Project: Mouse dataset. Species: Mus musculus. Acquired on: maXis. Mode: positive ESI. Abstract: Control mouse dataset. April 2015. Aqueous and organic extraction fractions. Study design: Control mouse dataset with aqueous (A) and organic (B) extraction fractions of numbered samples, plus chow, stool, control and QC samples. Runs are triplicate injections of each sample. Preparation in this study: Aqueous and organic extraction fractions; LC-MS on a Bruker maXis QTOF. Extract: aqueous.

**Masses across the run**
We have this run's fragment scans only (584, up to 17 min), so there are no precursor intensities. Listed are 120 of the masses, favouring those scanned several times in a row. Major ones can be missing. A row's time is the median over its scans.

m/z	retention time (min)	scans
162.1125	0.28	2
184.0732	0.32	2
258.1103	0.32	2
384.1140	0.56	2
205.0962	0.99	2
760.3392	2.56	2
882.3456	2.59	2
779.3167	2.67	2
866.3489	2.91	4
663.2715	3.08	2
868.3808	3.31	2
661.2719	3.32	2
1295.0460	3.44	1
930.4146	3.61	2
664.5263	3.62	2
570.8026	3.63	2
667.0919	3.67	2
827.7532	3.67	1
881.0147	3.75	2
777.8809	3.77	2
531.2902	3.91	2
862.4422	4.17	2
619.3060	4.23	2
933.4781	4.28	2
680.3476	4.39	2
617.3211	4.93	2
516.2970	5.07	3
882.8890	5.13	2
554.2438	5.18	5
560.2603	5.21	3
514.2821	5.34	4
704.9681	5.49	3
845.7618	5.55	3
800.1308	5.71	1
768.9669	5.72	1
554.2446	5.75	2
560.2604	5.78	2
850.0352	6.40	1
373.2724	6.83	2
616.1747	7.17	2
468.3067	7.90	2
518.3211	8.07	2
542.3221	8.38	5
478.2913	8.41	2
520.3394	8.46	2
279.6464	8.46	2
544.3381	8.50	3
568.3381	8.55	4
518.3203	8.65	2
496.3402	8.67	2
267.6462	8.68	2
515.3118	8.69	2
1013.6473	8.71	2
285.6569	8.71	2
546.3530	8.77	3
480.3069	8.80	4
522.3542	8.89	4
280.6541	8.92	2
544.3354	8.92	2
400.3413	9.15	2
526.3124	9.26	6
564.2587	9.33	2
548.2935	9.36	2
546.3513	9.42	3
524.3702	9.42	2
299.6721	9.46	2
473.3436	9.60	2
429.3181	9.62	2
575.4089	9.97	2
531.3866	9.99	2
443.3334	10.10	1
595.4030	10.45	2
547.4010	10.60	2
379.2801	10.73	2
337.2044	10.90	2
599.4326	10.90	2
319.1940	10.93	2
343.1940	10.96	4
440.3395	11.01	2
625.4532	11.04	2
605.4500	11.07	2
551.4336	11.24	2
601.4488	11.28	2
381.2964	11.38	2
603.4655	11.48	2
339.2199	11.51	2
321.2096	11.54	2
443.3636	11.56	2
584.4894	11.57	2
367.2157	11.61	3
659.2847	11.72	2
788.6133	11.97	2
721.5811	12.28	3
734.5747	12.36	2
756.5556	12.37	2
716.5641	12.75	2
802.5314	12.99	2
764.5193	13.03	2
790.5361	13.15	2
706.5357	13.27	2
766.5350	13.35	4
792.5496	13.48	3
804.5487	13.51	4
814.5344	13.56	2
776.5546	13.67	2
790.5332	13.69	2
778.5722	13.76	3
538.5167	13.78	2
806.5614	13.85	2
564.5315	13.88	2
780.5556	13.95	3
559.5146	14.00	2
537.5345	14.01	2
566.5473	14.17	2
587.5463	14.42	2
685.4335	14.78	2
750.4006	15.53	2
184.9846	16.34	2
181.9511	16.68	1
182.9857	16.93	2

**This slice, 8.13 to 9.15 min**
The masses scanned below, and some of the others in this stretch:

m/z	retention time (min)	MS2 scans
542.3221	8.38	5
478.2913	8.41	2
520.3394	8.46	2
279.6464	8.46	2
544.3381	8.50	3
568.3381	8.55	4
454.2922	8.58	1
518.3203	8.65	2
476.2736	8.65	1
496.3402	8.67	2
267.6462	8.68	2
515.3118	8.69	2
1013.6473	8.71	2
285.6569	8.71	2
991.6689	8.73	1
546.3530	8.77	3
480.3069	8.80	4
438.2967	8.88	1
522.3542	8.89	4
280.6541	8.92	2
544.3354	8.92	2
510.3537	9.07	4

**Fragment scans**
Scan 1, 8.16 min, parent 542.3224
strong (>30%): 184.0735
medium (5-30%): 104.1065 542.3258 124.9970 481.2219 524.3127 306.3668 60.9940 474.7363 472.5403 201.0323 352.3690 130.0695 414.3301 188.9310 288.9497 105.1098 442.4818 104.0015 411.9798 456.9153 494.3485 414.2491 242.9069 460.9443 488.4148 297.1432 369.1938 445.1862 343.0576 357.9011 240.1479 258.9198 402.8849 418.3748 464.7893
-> Likely the lipid LPC 20:5 (C28H48NO7P, [M+H]+). Confidence 0.76.
Assigned peaks:
  104.1065 C5H14NO+
  297.1432 C12H26O6P+
  524.3127 C28H47NO6P+
  542.3258 C28H49NO7P+ (precursor)

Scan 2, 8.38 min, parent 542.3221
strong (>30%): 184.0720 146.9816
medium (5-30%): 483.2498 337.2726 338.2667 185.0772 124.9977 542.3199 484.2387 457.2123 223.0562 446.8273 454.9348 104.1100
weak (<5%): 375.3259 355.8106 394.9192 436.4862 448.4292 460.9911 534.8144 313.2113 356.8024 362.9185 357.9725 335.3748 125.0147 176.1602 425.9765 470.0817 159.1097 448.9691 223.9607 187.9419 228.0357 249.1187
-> Likely the lipid LPC 20:5 (C28H48NO7P, [M+H]+). Confidence 0.75.
Assigned peaks:
  184.0720 C5H15NO4P+
  313.2113 C14H34O5P+
  337.2726 C21H37O3+
  338.2667 C20H36NO3+
  375.3259 C25H43O2+
  483.2498 C25H40O7P+
  542.3199 C28H49NO7P+ (precursor)

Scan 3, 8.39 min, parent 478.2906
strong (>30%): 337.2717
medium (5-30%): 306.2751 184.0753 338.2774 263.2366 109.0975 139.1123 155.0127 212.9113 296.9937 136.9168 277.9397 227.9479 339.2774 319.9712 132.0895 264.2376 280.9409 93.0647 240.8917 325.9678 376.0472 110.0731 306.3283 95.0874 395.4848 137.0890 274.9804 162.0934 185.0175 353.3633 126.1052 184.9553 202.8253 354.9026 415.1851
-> Composition C23H45NO7P+; not identified further. Confidence 0.97. Likely class: Glycerophospholipids.
Assigned peaks:
  184.0753 C12H10NO+
  263.2366 C18H31O+
  306.2751 C20H36NO+
  337.2717 C21H37O3+

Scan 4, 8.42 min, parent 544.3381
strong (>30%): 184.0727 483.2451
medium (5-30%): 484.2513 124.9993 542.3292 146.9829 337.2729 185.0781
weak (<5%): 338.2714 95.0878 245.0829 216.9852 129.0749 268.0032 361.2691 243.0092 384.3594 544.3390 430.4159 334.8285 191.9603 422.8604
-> Tentatively the lipid LPC 20:4 (C28H50NO7P, [M+H]+). Confidence 0.68.
Assigned peaks:
  124.9993 C2H6O4P+
  146.9829 C4H4O4P+
  184.0727 C5H15NO4P+
  337.2729 C21H37O3+
  544.3390 C28H51NO7P+ (precursor)

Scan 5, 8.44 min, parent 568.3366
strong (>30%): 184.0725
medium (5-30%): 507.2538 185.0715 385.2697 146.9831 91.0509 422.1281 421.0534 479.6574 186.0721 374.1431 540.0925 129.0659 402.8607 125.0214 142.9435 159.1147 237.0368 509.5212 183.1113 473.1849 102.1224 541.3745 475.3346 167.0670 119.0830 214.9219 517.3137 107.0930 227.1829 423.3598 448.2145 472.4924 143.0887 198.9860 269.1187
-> Likely the lipid LPC 22:6 (C30H50NO7P, [M+H]+). Confidence 0.76.
Assigned peaks:
  125.0214 C6H5O3+
  146.9831 C4H4O4P+
  159.1147 C12H15+
  184.0725 C5H15NO4P+
  475.3346 C29H48O3P+

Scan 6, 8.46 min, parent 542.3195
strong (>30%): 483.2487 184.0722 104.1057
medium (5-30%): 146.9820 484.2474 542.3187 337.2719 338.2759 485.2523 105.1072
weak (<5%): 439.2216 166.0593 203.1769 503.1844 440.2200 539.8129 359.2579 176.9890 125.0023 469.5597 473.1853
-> Likely formula C26H50NO7P ([M+Na]+, ion C26H50NNaO7P+). Confidence 0.95. Likely class: Glycerophospholipids.
Assigned peaks:
  104.1057 C5H14NO+
  146.9820 C2H5NaO4P+
  439.2216 C21H37NaO6P+
  483.2487 C23H41NaO7P+
  542.3187 C26H50NNaO7P+ (precursor)

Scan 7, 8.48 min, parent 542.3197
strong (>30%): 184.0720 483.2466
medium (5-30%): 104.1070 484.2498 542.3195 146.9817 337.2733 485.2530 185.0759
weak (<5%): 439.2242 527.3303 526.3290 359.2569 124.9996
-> Ion formula probably C26H50NNaO7P+. Confidence 0.87. Likely class: Glycerophospholipids.
Assigned peaks:
  104.1070 C5H14NO+
  146.9817 C2H5NaO4P+
  337.2733 C21H37O3+
  483.2466 C23H41NaO7P+
  542.3195 C26H50NNaO7P+ (precursor)

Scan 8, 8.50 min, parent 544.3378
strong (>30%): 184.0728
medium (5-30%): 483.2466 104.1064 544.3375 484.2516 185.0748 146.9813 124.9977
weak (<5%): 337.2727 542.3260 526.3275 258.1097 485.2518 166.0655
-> Likely the lipid LPC 20:4 (C28H50NO7P, [M+H]+). Confidence 0.72.
Assigned peaks:
  104.1064 C5H14NO+
  184.0728 C5H15NO4P+
  337.2727 C21H37O3+
  544.3375 C28H51NO7P+ (precursor)

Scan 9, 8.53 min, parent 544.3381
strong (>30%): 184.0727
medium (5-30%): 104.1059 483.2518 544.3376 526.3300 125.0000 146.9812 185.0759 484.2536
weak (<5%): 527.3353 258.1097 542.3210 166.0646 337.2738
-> Likely the lipid LPC 20:4 (C28H50NO7P, [M+H]+). Confidence 0.87.
Assigned peaks:
  104.1059 C5H14NO+
  125.0000 C2H6O4P+
  184.0727 C5H15NO4P+
  526.3300 C28H49NO6P+
  544.3376 C28H51NO7P+ (precursor)

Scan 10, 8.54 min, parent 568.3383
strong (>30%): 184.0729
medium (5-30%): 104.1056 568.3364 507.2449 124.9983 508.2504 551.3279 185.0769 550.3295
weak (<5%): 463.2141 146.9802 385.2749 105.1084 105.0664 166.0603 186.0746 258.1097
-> Likely the lipid LPC 22:6 (C30H50NO7P, [M+H]+). A better scan would help confirm this. Confidence 0.71.
Assigned peaks:
  104.1056 C5H14NO+
  124.9983 C2H6O4P+
  184.0729 C5H15NO4P+
  550.3295 C30H49NO6P+
  568.3364 C30H51NO7P+ (precursor)

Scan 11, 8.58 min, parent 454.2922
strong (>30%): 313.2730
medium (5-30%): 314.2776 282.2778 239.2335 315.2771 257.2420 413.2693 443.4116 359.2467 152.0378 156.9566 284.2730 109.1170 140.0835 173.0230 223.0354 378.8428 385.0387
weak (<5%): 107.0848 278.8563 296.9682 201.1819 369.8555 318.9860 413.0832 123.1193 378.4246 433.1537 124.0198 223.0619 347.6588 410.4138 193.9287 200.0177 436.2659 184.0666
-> Lipid: LPE 16:0 (C21H44NO7P, [M+H]+).
Assigned peaks:
  107.0848 C8H11+
  223.0354 C7H12O6P+
  282.2778 C18H36NO+
  313.2730 C19H37O3+

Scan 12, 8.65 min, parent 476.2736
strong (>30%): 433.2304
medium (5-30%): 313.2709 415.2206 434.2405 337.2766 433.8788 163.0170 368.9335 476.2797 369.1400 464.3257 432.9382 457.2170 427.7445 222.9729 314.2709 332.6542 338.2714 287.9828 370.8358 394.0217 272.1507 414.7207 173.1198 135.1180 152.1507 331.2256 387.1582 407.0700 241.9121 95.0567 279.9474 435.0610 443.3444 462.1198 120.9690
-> Appears at about the same time as scan 11, and the two masses fit one molecule, C21H44NO7P, as [M+H]+ there and [M+Na]+ here. Likely the lipid LPE 16:0 (C21H44NO7P, [M+Na]+). Confidence 0.76.
Assigned peaks:
  120.9690 C2H2O4P+
  313.2709 C19H37O3+
  415.2206 C19H37NaO6P+
  433.2304 C19H39NaO7P+

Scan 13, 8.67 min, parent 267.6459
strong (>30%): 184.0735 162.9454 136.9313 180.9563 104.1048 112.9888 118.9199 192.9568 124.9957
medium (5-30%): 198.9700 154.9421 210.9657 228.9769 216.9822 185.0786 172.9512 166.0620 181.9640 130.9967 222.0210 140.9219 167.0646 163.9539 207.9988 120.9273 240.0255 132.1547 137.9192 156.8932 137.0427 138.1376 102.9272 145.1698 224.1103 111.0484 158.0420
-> Likely inorganic or metal-containing ion. A better scan would help confirm this. Confidence 0.76.

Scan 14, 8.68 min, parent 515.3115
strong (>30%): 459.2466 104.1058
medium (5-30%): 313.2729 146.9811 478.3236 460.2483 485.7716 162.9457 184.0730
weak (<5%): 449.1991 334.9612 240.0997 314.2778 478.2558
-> Precursor loses C4H8 to 459.2466. By mass alone: 104.1058 C5H14NO+. Often a marker: 104.1058 (choline); isomers are possible.

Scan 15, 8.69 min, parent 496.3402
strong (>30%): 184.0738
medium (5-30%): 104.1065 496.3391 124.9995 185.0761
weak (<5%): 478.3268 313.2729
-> [M+H]+ of LPC 16:0, C24H50NO7P (rule-based lipid annotation).
Assigned peaks:
  104.1065 C5H14NO+
  124.9995 C2H6O4P+
  313.2729 C19H37O3+
  478.3268 C24H49NO6P+
  496.3391 C24H51NO7P+ (precursor)

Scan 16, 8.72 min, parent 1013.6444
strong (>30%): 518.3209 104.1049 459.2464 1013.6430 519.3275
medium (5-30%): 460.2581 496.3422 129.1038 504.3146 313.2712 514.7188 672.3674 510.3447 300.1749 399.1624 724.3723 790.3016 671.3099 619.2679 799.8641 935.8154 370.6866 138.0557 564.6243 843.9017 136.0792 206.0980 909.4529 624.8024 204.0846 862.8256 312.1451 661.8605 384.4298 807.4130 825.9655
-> Elutes with scan 15, and together they fit one molecule, C24H50NO7P, as [M+H]+ there and [2M+Na]+ here. That would make the ion C48H100N2NaO14P2+.

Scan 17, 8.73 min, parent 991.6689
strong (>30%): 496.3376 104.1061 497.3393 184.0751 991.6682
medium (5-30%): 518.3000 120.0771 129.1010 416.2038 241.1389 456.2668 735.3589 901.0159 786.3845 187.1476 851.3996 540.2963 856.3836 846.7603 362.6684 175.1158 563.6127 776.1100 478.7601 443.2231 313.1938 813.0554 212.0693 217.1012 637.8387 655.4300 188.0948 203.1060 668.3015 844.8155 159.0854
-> Elutes with scan 15, and together they fit one molecule, C24H50NO7P, as [M+H]+ there and [2M+H]+ here. So this ion is probably C48H101N2O14P2+.
Assigned peaks:
  104.1061 C5H14NO+
  129.1010 C6H13N2O+
  184.0751 C12H10NO+
  187.1476 C14H19+
  212.0693 C13H10NO2+
  241.1389 C8H21N2O6+
  563.6127 C39H79O+
  991.6682 C48H101N2O14P2+ (precursor)

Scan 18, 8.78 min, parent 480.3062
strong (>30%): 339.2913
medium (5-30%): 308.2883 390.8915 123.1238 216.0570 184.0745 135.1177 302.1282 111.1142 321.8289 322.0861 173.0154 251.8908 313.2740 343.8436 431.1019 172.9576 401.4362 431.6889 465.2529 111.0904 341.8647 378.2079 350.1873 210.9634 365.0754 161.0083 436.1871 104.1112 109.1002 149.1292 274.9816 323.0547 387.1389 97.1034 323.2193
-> Ion formula probably C23H47NO7P+. Some main peaks are unassigned, so the spectrum may be mixed.

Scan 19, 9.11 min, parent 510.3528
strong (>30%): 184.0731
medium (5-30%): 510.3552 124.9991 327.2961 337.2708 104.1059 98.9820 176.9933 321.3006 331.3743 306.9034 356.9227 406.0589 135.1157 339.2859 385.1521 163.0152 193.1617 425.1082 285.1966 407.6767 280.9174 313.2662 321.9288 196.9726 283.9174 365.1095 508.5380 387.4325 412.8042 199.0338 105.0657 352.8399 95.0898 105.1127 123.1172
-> Level 3: LPC 17:0 | C25H52NO7P | [M+H]+.
Assigned peaks:
  104.1059 C5H14NO+
  123.1172 C9H15+
  124.9991 C2H6O4P+
  135.1157 C10H15+
  163.0152 C5H8O4P+
  176.9933 C5H6O5P+
  184.0731 C5H15NO4P+
  339.2859 C21H39O3+
  510.3552 C25H53NO7P+ (precursor)

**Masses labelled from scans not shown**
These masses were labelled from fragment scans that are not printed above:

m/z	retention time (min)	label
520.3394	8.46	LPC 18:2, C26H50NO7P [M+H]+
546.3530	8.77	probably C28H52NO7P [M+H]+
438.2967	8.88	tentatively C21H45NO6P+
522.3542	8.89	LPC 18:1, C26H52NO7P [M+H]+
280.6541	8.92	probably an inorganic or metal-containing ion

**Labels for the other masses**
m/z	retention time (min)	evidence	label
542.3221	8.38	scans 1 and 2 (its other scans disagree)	likely LPC 20:5, C28H48NO7P [M+H]+
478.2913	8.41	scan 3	C23H45NO7P+
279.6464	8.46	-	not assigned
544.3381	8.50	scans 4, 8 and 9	likely LPC 20:4, C28H50NO7P [M+H]+
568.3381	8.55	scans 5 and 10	likely LPC 22:6, C30H50NO7P [M+H]+
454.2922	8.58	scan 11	LPE 16:0, C21H44NO7P [M+H]+
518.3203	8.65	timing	probably [M+Na]+ of the molecule that gives 496.3402 (LPC 16:0)
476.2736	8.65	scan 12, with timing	probably [M+Na]+ of the molecule that gives 454.2922 (LPE 16:0)
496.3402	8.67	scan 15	LPC 16:0, C24H50NO7P [M+H]+
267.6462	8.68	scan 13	probably an inorganic or metal-containing ion
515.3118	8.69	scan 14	not assigned
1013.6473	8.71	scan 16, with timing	probably [2M+Na]+ of the molecule that gives 496.3402 (LPC 16:0)
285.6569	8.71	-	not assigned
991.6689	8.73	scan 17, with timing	probably [2M+H]+ of the molecule that gives 496.3402 (LPC 16:0)
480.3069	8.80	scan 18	tentatively C23H47NO7P+ (the spectrum may be mixed)
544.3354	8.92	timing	probably [M+Na]+ of the molecule that gives 522.3542 (LPC 18:1)
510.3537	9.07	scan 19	LPC 17:0, C25H52NO7P [M+H]+

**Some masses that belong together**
- At 8.58 min, 2 masses probably come from one molecule, LPE 16:0 (C21H44NO7P): 454.2922 [M+H]+ and 476.2736 [M+Na]+.
- At 8.67 min, 4 masses probably come from one molecule, LPC 16:0 (C24H50NO7P): 496.3402 [M+H]+, 518.3203 [M+Na]+, 991.6689 [2M+H]+ and 1013.6473 [2M+Na]+.
- At 8.89 min, 2 masses probably come from one molecule, LPC 18:1 (C26H52NO7P): 522.3542 [M+H]+ and 544.3354 [M+Na]+.